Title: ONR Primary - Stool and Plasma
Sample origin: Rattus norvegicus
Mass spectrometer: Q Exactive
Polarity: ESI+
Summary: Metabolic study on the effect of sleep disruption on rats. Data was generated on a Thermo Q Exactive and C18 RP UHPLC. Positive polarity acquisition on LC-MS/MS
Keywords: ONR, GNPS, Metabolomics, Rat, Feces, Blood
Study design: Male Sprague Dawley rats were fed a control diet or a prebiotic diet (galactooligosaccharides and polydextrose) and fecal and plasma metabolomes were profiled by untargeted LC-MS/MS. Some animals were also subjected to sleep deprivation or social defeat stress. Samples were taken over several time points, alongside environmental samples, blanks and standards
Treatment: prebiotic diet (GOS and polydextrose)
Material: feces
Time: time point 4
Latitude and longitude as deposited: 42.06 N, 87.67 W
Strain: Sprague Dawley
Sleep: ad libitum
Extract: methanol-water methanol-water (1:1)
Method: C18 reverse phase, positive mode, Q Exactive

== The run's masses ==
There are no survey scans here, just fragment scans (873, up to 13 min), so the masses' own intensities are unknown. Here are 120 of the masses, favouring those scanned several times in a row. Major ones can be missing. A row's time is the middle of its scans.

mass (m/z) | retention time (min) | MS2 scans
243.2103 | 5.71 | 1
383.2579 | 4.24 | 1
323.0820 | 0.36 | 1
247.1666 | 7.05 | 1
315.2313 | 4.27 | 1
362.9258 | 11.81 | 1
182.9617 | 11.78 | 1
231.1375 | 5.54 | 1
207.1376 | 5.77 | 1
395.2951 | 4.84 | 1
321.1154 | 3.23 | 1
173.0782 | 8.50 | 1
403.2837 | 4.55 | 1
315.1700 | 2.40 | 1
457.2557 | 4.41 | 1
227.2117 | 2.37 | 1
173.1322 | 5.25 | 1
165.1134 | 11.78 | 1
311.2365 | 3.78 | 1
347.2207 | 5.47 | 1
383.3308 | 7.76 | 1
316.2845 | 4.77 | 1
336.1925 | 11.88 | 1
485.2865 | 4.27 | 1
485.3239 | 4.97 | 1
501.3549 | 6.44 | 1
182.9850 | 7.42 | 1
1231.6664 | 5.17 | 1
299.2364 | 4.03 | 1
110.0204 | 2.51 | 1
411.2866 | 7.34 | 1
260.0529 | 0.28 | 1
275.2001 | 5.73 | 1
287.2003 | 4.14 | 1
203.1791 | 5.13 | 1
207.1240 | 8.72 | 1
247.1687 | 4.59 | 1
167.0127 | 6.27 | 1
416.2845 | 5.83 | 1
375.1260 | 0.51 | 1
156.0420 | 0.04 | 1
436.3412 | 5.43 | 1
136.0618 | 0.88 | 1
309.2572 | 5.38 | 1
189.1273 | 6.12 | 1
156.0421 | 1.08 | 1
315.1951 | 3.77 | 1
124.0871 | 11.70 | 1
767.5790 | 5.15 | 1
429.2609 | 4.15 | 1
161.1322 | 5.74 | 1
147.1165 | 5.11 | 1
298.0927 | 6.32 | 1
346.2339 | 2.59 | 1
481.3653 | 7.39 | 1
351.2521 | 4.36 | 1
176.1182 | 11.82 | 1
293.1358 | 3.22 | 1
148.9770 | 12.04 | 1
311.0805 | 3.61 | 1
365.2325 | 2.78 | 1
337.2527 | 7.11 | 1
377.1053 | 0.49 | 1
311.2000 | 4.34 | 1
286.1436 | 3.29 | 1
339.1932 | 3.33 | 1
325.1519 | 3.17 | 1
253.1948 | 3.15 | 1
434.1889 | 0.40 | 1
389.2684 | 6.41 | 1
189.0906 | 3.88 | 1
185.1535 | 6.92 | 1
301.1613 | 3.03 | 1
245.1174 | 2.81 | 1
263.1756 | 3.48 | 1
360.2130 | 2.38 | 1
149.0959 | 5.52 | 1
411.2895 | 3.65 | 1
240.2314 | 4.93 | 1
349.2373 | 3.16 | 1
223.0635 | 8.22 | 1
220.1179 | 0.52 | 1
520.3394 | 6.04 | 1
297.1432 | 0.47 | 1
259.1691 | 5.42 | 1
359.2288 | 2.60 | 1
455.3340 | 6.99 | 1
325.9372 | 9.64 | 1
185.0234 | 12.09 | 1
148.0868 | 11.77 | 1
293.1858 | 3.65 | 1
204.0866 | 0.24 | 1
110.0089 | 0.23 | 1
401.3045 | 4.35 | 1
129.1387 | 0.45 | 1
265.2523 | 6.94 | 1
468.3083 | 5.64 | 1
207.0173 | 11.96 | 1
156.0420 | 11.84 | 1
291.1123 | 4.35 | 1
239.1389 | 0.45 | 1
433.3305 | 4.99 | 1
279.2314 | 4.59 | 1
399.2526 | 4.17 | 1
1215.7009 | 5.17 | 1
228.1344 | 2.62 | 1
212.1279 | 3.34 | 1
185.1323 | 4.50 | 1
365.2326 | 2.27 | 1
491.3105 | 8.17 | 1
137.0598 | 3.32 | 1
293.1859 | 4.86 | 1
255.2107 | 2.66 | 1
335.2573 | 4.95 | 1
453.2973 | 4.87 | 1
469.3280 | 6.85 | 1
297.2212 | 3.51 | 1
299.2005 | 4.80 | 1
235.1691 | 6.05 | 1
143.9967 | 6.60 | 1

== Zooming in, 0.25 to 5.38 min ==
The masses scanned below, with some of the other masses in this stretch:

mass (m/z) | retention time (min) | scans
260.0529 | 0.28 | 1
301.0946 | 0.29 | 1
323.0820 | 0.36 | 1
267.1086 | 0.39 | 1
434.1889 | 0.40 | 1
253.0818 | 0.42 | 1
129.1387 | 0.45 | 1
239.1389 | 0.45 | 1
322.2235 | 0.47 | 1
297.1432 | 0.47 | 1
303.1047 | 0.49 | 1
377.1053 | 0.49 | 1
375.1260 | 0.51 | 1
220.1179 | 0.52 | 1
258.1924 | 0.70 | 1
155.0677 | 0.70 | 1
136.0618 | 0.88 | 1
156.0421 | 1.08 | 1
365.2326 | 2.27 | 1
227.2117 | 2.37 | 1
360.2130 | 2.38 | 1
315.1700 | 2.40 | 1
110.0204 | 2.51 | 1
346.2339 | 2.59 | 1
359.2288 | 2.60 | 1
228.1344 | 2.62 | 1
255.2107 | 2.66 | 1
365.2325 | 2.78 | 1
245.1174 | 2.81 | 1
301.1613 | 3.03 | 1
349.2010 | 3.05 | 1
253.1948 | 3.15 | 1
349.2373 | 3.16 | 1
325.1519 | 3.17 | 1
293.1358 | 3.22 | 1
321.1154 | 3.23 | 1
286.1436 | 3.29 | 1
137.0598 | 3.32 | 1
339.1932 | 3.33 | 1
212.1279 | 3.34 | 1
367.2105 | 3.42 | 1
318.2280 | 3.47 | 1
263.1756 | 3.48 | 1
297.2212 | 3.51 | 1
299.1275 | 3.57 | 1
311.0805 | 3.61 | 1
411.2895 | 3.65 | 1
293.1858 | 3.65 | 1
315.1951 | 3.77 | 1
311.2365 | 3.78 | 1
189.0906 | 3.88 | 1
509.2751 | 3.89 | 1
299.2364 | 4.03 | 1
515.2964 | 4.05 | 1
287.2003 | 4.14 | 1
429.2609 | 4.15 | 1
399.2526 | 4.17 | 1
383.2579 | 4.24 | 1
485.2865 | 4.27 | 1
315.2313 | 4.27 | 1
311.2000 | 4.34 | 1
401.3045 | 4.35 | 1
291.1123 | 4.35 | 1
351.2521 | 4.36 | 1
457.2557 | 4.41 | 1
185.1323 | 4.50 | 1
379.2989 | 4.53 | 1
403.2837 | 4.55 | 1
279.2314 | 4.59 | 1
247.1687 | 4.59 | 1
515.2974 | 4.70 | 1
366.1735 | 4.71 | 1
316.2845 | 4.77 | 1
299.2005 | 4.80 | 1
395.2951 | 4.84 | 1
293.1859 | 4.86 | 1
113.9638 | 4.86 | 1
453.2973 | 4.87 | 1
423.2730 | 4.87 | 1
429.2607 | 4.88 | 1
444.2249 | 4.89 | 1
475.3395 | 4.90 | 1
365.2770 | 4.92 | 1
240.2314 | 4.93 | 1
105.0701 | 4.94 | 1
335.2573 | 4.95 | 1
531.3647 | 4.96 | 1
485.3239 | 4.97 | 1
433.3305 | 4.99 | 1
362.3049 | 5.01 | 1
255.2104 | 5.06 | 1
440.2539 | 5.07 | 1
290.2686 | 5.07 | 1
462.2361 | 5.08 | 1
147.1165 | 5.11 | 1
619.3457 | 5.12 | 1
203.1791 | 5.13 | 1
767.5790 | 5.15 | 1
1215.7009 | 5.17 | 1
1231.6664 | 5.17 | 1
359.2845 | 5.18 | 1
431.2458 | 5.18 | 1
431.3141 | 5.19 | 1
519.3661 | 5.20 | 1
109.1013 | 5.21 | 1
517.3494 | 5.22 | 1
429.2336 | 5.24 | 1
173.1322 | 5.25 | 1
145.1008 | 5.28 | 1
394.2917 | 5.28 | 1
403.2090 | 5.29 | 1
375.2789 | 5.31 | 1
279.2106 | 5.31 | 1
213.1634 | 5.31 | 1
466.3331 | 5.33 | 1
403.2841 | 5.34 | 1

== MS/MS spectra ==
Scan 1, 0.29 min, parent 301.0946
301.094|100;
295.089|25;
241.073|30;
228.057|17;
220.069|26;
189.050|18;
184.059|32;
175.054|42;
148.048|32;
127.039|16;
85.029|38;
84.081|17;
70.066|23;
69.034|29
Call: Precursor loses C2H4O2 to 241.073. Small ions: 127.039 C6H7O3+, 85.029 C4H5O2+, 84.081 C5H10N+, 70.066 C4H8N+.

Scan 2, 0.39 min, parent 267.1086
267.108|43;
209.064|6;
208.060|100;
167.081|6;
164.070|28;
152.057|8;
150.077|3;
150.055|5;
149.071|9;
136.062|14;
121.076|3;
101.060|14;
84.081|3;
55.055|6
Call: Ion C11H15N4O4+; neutral C11H14N4O4, RDBE 7; structure open.
Peak assignments:
- 55.055 C4H7+
- 101.060 C5H9O2+
- 149.071 C8H9N2O+
- 150.055 C8H8NO2+
- 164.070 C9H10NO2+
- 167.081 C8H11N2O2+
- 208.060 C10H10NO4+ loss of CH5N3
- 267.108 C11H15N4O4+ precursor

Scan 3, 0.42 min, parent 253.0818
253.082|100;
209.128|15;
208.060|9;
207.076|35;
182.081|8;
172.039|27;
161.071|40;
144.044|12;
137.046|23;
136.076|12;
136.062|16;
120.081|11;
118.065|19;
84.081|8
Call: Likely formula C11H12N2O5 ([M+H]+, ion C11H13N2O5+).
Peak assignments:
- 84.081 C5H10N+
- 118.065 C8H8N+
- 120.081 C8H10N+
- 136.076 C8H10NO+
- 144.044 C9H6NO+
- 161.071 C9H9N2O+ loss of C2H4O4
- 172.039 C10H6NO2+
- 182.081 C9H12NO3+ loss of C2HNO2
- 207.076 C10H11N2O3+ loss of CH2O2
- 208.060 C10H10NO4+ loss of CH3NO
- 253.082 C11H13N2O5+ precursor

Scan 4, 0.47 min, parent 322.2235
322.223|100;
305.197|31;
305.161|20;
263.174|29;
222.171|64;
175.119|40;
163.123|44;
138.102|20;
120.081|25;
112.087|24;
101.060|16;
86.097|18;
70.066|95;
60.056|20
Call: Best formula C16H27N5O2 as [M+H]+; not identified further.
Peak assignments:
- 70.066 C4H8N+
- 86.097 C5H12N+
- 101.060 C5H9O2+
- 112.087 C5H10N3+
- 120.081 C8H10N+
- 138.102 C7H12N3+
- 163.123 C10H15N2+
- 175.119 C6H15N4O2+
- 222.171 C11H20N5+
- 263.174 C13H21N5O+•
- 305.197 C16H25N4O2+ loss of NH3
- 322.223 C16H28N5O2+ precursor

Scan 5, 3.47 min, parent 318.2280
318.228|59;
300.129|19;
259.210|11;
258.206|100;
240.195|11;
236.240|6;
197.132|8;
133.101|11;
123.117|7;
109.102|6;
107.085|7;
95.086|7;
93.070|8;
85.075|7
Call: Precursor loses C2H4O2 to 258.206. Small ions: 123.117 C9H15+, 109.102 C8H13+, 107.085 C8H11+, 93.070 C7H9+. Ranked ion formulas (unconfirmed): C16H32NO5+ 0.35.

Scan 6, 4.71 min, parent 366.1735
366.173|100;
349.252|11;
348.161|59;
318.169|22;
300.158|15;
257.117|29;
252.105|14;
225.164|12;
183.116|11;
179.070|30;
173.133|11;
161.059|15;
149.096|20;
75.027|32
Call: Best ion formula, uncertain: C19H28NO4S+.
Peak assignments:
- 75.027 C3H7S+
- 149.096 C10H13O+
- 161.059 C10H9O2+
- 173.133 C13H17+
- 179.070 C10H11O3+
- 183.116 C14H15+
- 225.164 C17H21+
- 252.105 C13H18NO2S+
- 257.117 C16H17O3+
- 318.169 C18H24NO4+ loss of CH4S
- 366.173 C19H28NO4S+ precursor

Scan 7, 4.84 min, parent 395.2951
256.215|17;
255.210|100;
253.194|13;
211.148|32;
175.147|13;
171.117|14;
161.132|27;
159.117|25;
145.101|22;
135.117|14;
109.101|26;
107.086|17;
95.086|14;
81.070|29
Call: Best ion formula, uncertain: C27H39O2+. This ion alone may not settle the call.
Peak assignments:
- 81.070 C6H9+
- 95.086 C7H11+
- 107.086 C8H11+
- 109.101 C8H13+
- 135.117 C10H15+
- 145.101 C11H13+
- 159.117 C12H15+
- 161.132 C12H17+
- 171.117 C13H15+
- 175.147 C13H19+
- 211.148 C16H19+
- 253.194 C19H25+
- 255.210 C19H27+

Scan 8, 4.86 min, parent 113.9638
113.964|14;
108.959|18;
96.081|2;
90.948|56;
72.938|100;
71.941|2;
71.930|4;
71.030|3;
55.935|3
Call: Probably not a sample metabolite as such: iron adduct ion, FeC2H4NO+.

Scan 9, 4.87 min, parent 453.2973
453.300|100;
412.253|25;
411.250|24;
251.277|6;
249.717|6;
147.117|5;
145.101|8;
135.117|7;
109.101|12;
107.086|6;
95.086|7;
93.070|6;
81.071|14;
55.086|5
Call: Likely formula C27H42O4 ([M+Na]+, ion C27H42NaO4+).
Peak assignments:
- 81.071 C6H9+
- 93.070 C7H9+
- 95.086 C7H11+
- 107.086 C8H11+
- 109.101 C8H13+
- 135.117 C10H15+
- 145.101 C11H13+
- 147.117 C11H15+
- 411.250 C24H36NaO4+ loss of C3H6
- 453.300 C27H42NaO4+ precursor
Candidates for C27H42O4 [M+Na]+, with the chance of each:
- CC(C)OC(=O)CCC(C)C1CCC2C3C(=O)CC4CC(=O)CCC4(C)C3CCC12C, p=7%
- dihydroxy-24-oxocalciol, C=C1C(=CC=C2CCCC3(C)C2CCC3C(C)CCC(=O)C(C)(C)O)CC(O)CC1O, p=6%
- 23S,25-dihydroxy-24-oxocholecalciferol, C=C1CCC(O)CC1=CC=C1CCCC2(C)C1CCC2C(C)CC(O)C(=O)C(C)(C)O, p=4%
- something else, p=83%

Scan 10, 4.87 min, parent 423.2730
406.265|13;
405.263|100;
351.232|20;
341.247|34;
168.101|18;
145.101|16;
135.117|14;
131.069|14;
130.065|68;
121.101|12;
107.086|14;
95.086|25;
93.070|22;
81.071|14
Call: Likely formula C24H38O6 ([M+H]+, ion C24H39O6+). This scan alone may not settle the call.
Peak assignments:
- 81.071 C6H9+
- 93.070 C7H9+
- 95.086 C7H11+
- 107.086 C8H11+
- 121.101 C9H13+
- 135.117 C10H15+
- 145.101 C11H13+
- 341.247 C23H33O2+
- 351.232 C24H31O2+
- 405.263 C24H37O5+ loss of H2O

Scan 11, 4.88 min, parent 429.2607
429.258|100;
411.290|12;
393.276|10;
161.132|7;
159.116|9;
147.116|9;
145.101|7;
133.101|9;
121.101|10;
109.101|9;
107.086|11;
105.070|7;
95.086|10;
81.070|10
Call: Small ions: 161.132 C12H17+, 145.101 C11H13+, 121.101 C9H13+, 109.101 C8H13+, 107.086 C8H11+, 105.070 C8H9+, 95.086 C7H11+, 81.070 C6H9+.

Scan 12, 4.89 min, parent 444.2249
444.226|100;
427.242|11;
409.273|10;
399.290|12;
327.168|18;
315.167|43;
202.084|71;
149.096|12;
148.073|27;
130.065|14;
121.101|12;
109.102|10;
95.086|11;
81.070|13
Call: Best ion formula, uncertain: C25H31N3NaO3+. This scan alone may not settle the call.
Peak assignments:
- 81.070 C6H9+
- 95.086 C7H11+
- 109.102 C8H13+
- 121.101 C9H13+
- 130.065 C9H8N+
- 148.073 C7H11NNaO+
- 149.096 C10H13O+
- 202.084 C10H13NNaO2+
- 315.167 C16H24N2NaO3+
- 327.168 C17H24N2NaO3+
- 444.226 C25H31N3NaO3+ precursor

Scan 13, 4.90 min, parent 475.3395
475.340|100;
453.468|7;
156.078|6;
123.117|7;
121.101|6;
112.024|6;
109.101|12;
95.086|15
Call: Best ion formula, uncertain: C29H47O5+. This scan alone may not settle the call.
Peak assignments:
- 95.086 C7H11+
- 109.101 C8H13+
- 121.101 C9H13+
- 123.117 C9H15+
- 475.340 C29H47O5+ precursor

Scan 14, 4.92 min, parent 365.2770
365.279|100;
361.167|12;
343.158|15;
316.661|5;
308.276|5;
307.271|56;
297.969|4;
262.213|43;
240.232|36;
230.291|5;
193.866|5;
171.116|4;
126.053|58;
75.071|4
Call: Likely Lauramidopropyl betaine, CCCCCCCCCCCC(=O)NCCC[N+](C)(C)CC(=O)[O-] or a close isomer (C19H38N2O3, [M+Na]+). This ion alone may not settle the call.
Peak assignments:
- 126.053 C4H9NNaO2+
- 240.232 C15H30NO+
- 262.213 C15H29NNaO+
- 307.271 C17H36N2NaO+ loss of C2H2O2
- 365.279 C19H38N2NaO3+ precursor

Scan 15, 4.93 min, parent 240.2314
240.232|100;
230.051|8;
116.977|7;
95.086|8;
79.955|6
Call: Best ion formula, uncertain: C15H30NO+. This scan alone may not settle the call.

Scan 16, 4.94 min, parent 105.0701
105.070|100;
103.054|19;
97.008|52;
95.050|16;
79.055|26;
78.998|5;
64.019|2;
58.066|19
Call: The ion is C8H9+.

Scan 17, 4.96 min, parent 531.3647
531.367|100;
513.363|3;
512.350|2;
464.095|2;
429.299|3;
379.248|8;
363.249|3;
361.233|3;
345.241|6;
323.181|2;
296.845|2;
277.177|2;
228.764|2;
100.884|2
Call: Best ion formula, uncertain: C30H52NaO6+.

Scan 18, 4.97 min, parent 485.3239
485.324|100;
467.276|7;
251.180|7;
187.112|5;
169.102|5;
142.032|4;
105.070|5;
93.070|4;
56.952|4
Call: Best ion formula, uncertain: C30H45O5+. This scan alone may not settle the call.
Peak assignments:
- 93.070 C7H9+
- 105.070 C8H9+
- 187.112 C13H15O+
- 251.180 C19H23+
- 485.324 C30H45O5+ precursor

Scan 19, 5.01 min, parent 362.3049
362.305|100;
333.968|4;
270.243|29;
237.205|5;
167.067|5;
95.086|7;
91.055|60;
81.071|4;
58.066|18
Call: Likely C[N+](C)(CCCCCCCCCCCCCC(=O)O)Cc1ccccc1 or a close isomer (C23H40NO2, [M]+).
Peak assignments:
- 58.066 C3H8N+
- 81.071 C6H9+
- 91.055 C7H7+
- 95.086 C7H11+
- 270.243 C16H32NO2+ loss of C7H8
- 362.305 C23H40NO2+ precursor

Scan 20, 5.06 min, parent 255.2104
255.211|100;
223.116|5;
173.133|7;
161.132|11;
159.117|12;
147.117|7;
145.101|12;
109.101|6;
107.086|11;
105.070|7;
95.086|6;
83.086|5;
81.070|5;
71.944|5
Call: [M+H-2H2O]+ of C19H30O2; a weak lead is androst-5-en-3beta,17beta-diol, CC12CCC(O)CC1=CCC1C2CCC2(C)C(O)CCC12 or something close to it.
Peak assignments:
- 81.070 C6H9+
- 83.086 C6H11+
- 95.086 C7H11+
- 105.070 C8H9+
- 107.086 C8H11+
- 109.101 C8H13+
- 145.101 C11H13+
- 147.117 C11H15+
- 159.117 C12H15+ loss of C7H12
- 161.132 C12H17+ loss of C7H10
- 173.133 C13H17+ loss of C6H10
- 255.211 C19H27+ precursor
Candidates for C19H30O2 [M+H-2H2O]+, with the chance of each:
- androst-5-en-3beta,17beta-diol, CC12CCC(O)CC1=CCC1C2CCC2(C)C(O)CCC12, p=21%
- CC12C=CCC1C1C(O)CC3CC(O)CCC3(C)C1CC2, p=13%
- Cetadiol, CC12CCC3C(CC=C4CC(O)CCC43C)C1CC(O)C2, p=5%
- something else, p=61%

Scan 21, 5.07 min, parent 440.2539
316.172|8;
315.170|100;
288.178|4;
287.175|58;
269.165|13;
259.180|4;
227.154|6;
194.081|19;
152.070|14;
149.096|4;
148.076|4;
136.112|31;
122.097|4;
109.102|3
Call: Best ion formula, uncertain: C25H34N3O4+. The call may need more than this one scan.
Peak assignments:
- 122.097 C8H12N+
- 136.112 C9H14N+
- 152.070 C8H10NO2+
- 194.081 C10H12NO3+
- 227.154 C15H19N2+
- 269.165 C17H21N2O+
- 287.175 C17H23N2O2+
- 315.170 C18H23N2O3+

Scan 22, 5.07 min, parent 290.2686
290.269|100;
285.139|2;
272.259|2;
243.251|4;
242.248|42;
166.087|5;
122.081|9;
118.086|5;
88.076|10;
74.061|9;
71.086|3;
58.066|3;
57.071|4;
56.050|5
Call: Likely formula C16H35NO3 ([M+H]+, ion C16H36NO3+). Class: Organonitrogen compounds.
Peak assignments:
- 56.050 C3H6N+
- 57.071 C4H9+
- 58.066 C3H8N+
- 71.086 C5H11+
- 74.061 C3H8NO+
- 88.076 C4H10NO+
- 118.086 C5H12NO2+
- 122.081 C4H12NO3+
- 242.248 C15H32NO+ loss of CH4O2
- 272.259 C16H34NO2+ loss of H2O
- 290.269 C16H36NO3+ precursor
Candidates for C16H35NO3 [M+H]+, with the chance of each:
- N,N-bis(2-hydroxyethyl)dodecan-1-amine oxide, CCCCCCCCCCCC[N+]([O-])(CCO)CCO, p=49%
- something else, p=51%

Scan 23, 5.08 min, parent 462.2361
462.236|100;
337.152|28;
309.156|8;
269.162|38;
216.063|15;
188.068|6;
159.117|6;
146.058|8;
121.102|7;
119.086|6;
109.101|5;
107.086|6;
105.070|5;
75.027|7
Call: Best ion formula, uncertain: C25H33N3NaO4+. This ion alone may not settle the call.
Peak assignments:
- 105.070 C8H9+
- 107.086 C8H11+
- 109.101 C8H13+
- 119.086 C9H11+
- 121.102 C9H13+
- 146.058 C7H9NNaO+
- 159.117 C12H15+
- 188.068 C9H11NNaO2+
- 216.063 C10H11NNaO3+
- 269.162 C15H22N2NaO+
- 337.152 C18H22N2NaO3+
- 462.236 C25H33N3NaO4+ precursor

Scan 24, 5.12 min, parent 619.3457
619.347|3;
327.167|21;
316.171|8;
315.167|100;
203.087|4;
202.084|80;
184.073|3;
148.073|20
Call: Likely Stercobilinogen, CCC1C(=O)NC(Cc2[nH]c(Cc3[nH]c(CC4NC(=O)C(C)C4CC)c(C)c3CCC(=O)O)c(CCC(=O)O)c2C)C1C (C33H48N4O6, [M+Na]+).
Peak assignments:
- 148.073 C7H11NNaO+
- 202.084 C10H13NNaO2+
- 619.347 C33H48N4NaO6+ precursor
Candidates for C33H48N4O6 [M+Na]+, with the chance of each:
- Stercobilinogen, CCC1C(=O)NC(Cc2[nH]c(Cc3[nH]c(CC4NC(=O)C(C)C4CC)c(C)c3CCC(=O)O)c(CCC(=O)O)c2C)C1C, p=77%
- something else, p=23%

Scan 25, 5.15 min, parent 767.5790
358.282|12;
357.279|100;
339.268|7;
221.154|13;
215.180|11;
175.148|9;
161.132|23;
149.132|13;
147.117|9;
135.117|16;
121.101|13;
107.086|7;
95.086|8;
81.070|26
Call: [M+H]+ of C48H78O7; a weak lead is CC(CCC(=O)OC1CCC2(C)C(CCC3C2CC(O)C2(C)C(C(C)CCC(=O)O)CCC32)C1)C1CCC2C3CCC4CC(O)CCC4(C)C3CC(O)C12C or something close to it.
Peak assignments:
- 81.070 C6H9+
- 95.086 C7H11+
- 107.086 C8H11+
- 121.101 C9H13+
- 135.117 C10H15+
- 147.117 C11H15+
- 149.132 C11H17+
- 161.132 C12H17+
- 175.148 C13H19+
- 215.180 C16H23+
- 221.154 C14H21O2+
- 339.268 C24H35O+
- 357.279 C24H37O2+

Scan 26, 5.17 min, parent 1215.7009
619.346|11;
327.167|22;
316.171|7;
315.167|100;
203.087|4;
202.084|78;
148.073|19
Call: Elutes with scan 24, and together they fit one molecule, C33H48N4O6, as [M+Na]+ there and [2M+Na]+ here. That would make the ion C66H96N8NaO12+.
Peak assignments:
- 148.073 C7H11NNaO+

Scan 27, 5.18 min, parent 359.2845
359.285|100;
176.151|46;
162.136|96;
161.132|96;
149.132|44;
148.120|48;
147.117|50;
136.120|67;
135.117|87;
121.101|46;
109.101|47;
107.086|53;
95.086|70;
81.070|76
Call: Small ions: 149.132 C11H17+, 147.117 C11H15+, 135.117 C10H15+, 121.101 C9H13+, 109.101 C8H13+, 107.086 C8H11+, 95.086 C7H11+, 81.070 C6H9+.

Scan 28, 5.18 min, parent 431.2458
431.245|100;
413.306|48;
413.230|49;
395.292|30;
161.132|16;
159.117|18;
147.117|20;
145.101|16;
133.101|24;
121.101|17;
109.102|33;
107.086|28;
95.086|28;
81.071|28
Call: Small ions: 161.132 C12H17+, 159.117 C12H15+, 147.117 C11H15+, 145.101 C11H13+, 133.101 C10H13+, 121.101 C9H13+, 109.102 C8H13+, 107.086 C8H11+, 95.086 C7H11+, 81.071 C6H9+.

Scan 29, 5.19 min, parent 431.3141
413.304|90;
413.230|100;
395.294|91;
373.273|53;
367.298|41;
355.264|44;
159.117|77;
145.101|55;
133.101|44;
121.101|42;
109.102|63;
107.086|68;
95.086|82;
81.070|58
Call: Best ion formula, uncertain: C27H43O4+.
Peak assignments:
- 81.070 C6H9+
- 95.086 C7H11+
- 107.086 C8H11+
- 109.102 C8H13+
- 121.101 C9H13+
- 133.101 C10H13+
- 145.101 C11H13+
- 159.117 C12H15+
- 355.264 C24H35O2+ loss of C3H8O2
- 373.273 C24H37O3+ loss of C3H6O
- 395.294 C27H39O2+ loss of 2 H2O
- 413.304 C27H41O3+ loss of H2O

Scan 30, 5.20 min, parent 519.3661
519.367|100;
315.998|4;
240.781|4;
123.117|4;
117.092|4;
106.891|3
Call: Best ion formula, uncertain: C29H52NaO6+. This scan alone may not settle the call.

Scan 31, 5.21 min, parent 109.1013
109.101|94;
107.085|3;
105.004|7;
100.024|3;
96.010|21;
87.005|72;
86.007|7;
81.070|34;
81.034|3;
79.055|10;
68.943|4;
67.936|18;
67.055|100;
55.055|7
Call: The ion is C8H13+. This scan alone may not settle the call.
Peak assignments:
- 55.055 C4H7+ loss of C4H6
- 67.055 C5H7+ loss of C3H6
- 79.055 C6H7+ loss of C2H6
- 81.070 C6H9+ loss of C2H4
- 109.101 C8H13+ precursor

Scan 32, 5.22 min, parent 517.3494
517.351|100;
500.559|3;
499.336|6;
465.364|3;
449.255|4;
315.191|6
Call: Best ion formula, uncertain: C29H50NaO6+. This scan alone may not settle the call.

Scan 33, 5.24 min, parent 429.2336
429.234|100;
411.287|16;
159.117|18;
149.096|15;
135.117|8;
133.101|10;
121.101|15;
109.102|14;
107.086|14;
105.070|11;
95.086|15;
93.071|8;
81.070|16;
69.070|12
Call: Best ion formula, uncertain: C19H33N4O7+. The call may need more than this one scan.
Peak assignments:
- 69.070 C5H9+
- 81.070 C6H9+
- 93.071 C7H9+
- 95.086 C7H11+
- 105.070 C8H9+
- 107.086 C8H11+
- 109.102 C8H13+
- 121.101 C9H13+
- 133.101 C10H13+
- 135.117 C10H15+
- 149.096 C10H13O+
- 159.117 C12H15+
- 429.234 C19H33N4O7+ precursor

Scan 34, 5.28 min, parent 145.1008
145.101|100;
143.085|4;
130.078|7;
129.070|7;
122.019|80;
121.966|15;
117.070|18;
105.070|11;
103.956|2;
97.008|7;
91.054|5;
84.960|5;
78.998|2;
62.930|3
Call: The ion is C11H13+.

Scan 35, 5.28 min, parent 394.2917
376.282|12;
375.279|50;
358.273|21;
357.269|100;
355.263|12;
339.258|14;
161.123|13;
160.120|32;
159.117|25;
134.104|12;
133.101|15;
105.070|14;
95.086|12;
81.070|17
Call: Small ions: 159.117 C12H15+, 133.101 C10H13+, 105.070 C8H9+, 95.086 C7H11+, 81.070 C6H9+.

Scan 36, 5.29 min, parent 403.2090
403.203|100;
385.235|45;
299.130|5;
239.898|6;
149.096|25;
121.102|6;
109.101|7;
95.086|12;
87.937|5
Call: Small ions: 149.096 C10H13O+, 121.102 C9H13+, 109.101 C8H13+, 95.086 C7H11+.

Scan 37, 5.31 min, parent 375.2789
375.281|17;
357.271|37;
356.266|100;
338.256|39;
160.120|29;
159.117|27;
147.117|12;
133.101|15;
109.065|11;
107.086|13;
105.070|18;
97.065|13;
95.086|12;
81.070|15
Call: Small ions: 159.117 C12H15+, 147.117 C11H15+, 133.101 C10H13+, 109.065 C7H9O+, 107.086 C8H11+, 105.070 C8H9+, 97.065 C6H9O+, 95.086 C7H11+, 81.070 C6H9+.

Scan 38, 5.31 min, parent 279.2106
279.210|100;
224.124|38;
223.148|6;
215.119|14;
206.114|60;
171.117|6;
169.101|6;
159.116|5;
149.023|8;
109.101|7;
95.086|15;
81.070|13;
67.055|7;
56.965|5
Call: Best ion formula, uncertain: C21H27+. Possibly formed in the source.

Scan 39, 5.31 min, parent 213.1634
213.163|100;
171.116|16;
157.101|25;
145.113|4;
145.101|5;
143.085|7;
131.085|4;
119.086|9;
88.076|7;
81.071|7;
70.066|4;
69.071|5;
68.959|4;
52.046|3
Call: Precursor loses C3H6 to 171.116, C4H8 to 157.101, C5H8 to 145.101. Small ions: 171.116 C13H15+, 157.101 C12H13+, 145.101 C11H13+, 143.085 C11H11+, 131.085 C10H11+, 119.086 C9H11+, 81.071 C6H9+.

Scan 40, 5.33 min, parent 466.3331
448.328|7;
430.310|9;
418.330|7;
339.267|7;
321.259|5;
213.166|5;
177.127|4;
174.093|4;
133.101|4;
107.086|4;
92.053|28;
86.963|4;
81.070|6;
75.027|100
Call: [M+H]+ of C27H47NO3S; a weak lead is CSCCNC(=O)CCC(C)C1CCC2C3CCC4CC(O)CCC4(C)C3CC(O)C12C or something close to it. Class: Steroids and steroid derivatives.
Peak assignments:
- 75.027 C3H7S+
- 81.070 C6H9+
- 92.053 C3H10NS+
- 107.086 C8H11+
- 213.166 C13H25S+
- 321.259 C24H33+
Candidates for C27H47NO3S [M+H]+, with the chance of each:
- CSCCNC(=O)CCC(C)C1CCC2C3CCC4CC(O)CCC4(C)C3CC(O)C12C, p=31%
- CSCCNC(=O)CCC(C)C1CCC2C3C(O)CC4CC(O)CCC4(C)C3CCC12C, p=19%
- something else, p=50%

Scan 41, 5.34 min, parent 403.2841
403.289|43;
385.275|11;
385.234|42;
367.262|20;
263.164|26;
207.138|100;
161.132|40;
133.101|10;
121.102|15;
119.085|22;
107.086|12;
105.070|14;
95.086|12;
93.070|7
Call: Best ion formula, uncertain: C25H39O4+. This ion alone may not settle the call.
Peak assignments:
- 93.070 C7H9+
- 95.086 C7H11+
- 105.070 C8H9+
- 107.086 C8H11+
- 119.085 C9H11+
- 121.102 C9H13+
- 133.101 C10H13+
- 161.132 C12H17+
- 207.138 C13H19O2+
- 263.164 C16H23O3+
- 367.262 C25H35O2+ loss of 2 H2O
- 385.275 C25H37O3+ loss of H2O
- 403.289 C25H39O4+ precursor

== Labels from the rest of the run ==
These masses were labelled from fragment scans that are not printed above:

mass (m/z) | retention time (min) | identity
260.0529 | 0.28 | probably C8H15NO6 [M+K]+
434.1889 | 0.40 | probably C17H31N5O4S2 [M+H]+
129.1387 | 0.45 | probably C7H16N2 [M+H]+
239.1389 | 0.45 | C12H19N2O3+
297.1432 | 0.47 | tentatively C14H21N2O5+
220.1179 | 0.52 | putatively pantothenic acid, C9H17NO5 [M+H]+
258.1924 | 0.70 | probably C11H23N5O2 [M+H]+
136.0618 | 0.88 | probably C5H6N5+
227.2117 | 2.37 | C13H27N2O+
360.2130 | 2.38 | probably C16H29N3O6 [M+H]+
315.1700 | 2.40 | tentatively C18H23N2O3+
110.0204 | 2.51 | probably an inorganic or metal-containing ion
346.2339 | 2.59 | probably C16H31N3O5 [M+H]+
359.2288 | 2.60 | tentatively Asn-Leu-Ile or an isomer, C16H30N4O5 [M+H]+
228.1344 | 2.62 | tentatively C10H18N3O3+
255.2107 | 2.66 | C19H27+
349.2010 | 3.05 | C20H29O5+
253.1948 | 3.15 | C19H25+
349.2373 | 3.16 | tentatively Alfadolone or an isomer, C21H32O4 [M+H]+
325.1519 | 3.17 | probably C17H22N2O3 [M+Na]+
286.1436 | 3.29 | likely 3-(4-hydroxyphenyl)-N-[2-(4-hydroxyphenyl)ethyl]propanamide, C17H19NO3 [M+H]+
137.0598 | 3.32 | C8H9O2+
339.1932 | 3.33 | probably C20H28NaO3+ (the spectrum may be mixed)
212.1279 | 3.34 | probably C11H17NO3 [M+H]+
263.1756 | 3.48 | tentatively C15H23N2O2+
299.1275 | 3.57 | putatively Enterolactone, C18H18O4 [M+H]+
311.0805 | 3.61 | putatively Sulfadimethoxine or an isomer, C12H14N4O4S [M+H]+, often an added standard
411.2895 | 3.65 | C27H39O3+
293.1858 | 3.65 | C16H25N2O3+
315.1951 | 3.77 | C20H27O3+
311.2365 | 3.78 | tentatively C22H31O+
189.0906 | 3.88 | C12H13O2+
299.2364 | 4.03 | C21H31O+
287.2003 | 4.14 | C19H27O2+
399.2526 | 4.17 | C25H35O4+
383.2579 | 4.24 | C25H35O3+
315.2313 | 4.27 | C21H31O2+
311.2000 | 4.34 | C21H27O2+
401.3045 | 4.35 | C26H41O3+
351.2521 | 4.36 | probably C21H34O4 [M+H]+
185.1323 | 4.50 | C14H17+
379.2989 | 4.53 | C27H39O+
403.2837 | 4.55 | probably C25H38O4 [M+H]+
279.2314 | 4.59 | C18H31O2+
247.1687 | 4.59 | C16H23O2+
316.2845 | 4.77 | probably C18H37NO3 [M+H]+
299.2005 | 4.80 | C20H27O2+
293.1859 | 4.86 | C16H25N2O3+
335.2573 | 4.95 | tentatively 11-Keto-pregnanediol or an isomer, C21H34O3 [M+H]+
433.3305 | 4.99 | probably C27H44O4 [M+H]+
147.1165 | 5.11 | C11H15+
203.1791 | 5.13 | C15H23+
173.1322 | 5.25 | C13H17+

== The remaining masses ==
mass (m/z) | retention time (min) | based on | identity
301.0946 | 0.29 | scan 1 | unassigned
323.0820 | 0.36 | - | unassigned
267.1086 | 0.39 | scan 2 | C11H15N4O4+
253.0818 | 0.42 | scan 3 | probably C11H12N2O5 [M+H]+
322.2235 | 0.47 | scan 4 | probably C16H27N5O2 [M+H]+
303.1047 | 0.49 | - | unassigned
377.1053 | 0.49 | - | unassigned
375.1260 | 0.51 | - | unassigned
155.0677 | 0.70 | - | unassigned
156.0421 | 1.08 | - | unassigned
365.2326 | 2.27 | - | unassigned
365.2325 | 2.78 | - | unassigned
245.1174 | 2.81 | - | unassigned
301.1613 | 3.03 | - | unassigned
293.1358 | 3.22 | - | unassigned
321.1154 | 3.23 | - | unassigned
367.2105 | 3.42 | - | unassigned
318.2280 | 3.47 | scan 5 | unassigned
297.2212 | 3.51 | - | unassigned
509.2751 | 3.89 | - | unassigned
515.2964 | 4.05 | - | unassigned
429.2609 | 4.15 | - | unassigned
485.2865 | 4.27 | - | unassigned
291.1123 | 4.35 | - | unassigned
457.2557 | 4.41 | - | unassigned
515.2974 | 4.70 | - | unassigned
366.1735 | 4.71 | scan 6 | tentatively C19H28NO4S+
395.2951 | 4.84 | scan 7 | tentatively C27H39O2+
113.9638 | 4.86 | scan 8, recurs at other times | probably an iron adduct ion (perhaps background, or a peak's tail)
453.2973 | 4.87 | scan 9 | probably C27H42O4 [M+Na]+
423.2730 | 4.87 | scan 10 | probably C24H38O6 [M+H]+
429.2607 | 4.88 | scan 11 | unassigned
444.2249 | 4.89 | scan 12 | tentatively C25H31N3NaO3+
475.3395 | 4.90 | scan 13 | tentatively C29H47O5+
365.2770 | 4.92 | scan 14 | likely Lauramidopropyl betaine or an isomer, C19H38N2O3 [M+Na]+, usually a lab contaminant
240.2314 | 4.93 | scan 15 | tentatively C15H30NO+
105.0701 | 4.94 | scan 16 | probably C8H9+
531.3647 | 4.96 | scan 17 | tentatively C30H52NaO6+
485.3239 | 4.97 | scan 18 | tentatively C30H45O5+
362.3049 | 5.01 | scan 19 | likely C[N+](C)(CCCCCCCCCCCCCC(=O)O)Cc1ccccc1 or an isomer, C23H40NO2 [M]+
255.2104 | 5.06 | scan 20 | tentatively androst-5-en-3beta,17beta-diol or an isomer, C19H30O2 [M+H-2H2O]+
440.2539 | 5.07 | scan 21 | tentatively C25H34N3O4+
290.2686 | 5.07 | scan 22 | probably C16H35NO3 [M+H]+
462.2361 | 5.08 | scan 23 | tentatively C25H33N3NaO4+
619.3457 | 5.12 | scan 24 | likely Stercobilinogen, C33H48N4O6 [M+Na]+
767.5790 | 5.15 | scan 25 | tentatively CC(CCC(=O)OC1CCC2(C)C(CCC3C2CC(O)C2(C)C(C(C)CCC(=O)O)CCC32)C1)C1CCC2C3CCC4CC(O)CCC4(C)C3CC(O)C12C or an isomer, C48H78O7 [M+H]+
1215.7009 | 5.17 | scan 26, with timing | probably [2M+Na]+ of the molecule that gives 619.3457 (likely Stercobilinogen)
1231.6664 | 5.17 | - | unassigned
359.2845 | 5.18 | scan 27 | unassigned
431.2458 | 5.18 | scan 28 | unassigned
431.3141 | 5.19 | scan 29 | tentatively C27H43O4+
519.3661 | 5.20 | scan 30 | tentatively C29H52NaO6+
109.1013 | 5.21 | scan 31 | probably C8H13+
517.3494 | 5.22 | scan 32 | tentatively C29H50NaO6+
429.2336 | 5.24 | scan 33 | tentatively C19H33N4O7+
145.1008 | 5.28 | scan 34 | probably C11H13+
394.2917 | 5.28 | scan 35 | unassigned
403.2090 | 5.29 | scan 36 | unassigned
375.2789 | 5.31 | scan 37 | unassigned
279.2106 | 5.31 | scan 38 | tentatively C21H27+
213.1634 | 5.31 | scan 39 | unassigned
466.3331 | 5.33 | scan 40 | tentatively CSCCNC(=O)CCC(C)C1CCC2C3CCC4CC(O)CCC4(C)C3CC(O)C12C or an isomer, C27H47NO3S [M+H]+
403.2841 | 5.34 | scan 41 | tentatively C25H39O4+

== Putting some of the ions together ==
- At 5.12 min, 2 masses probably come from one molecule, likely Stercobilinogen (C33H48N4O6): 619.3457 [M+Na]+ and 1215.7009 [2M+Na]+.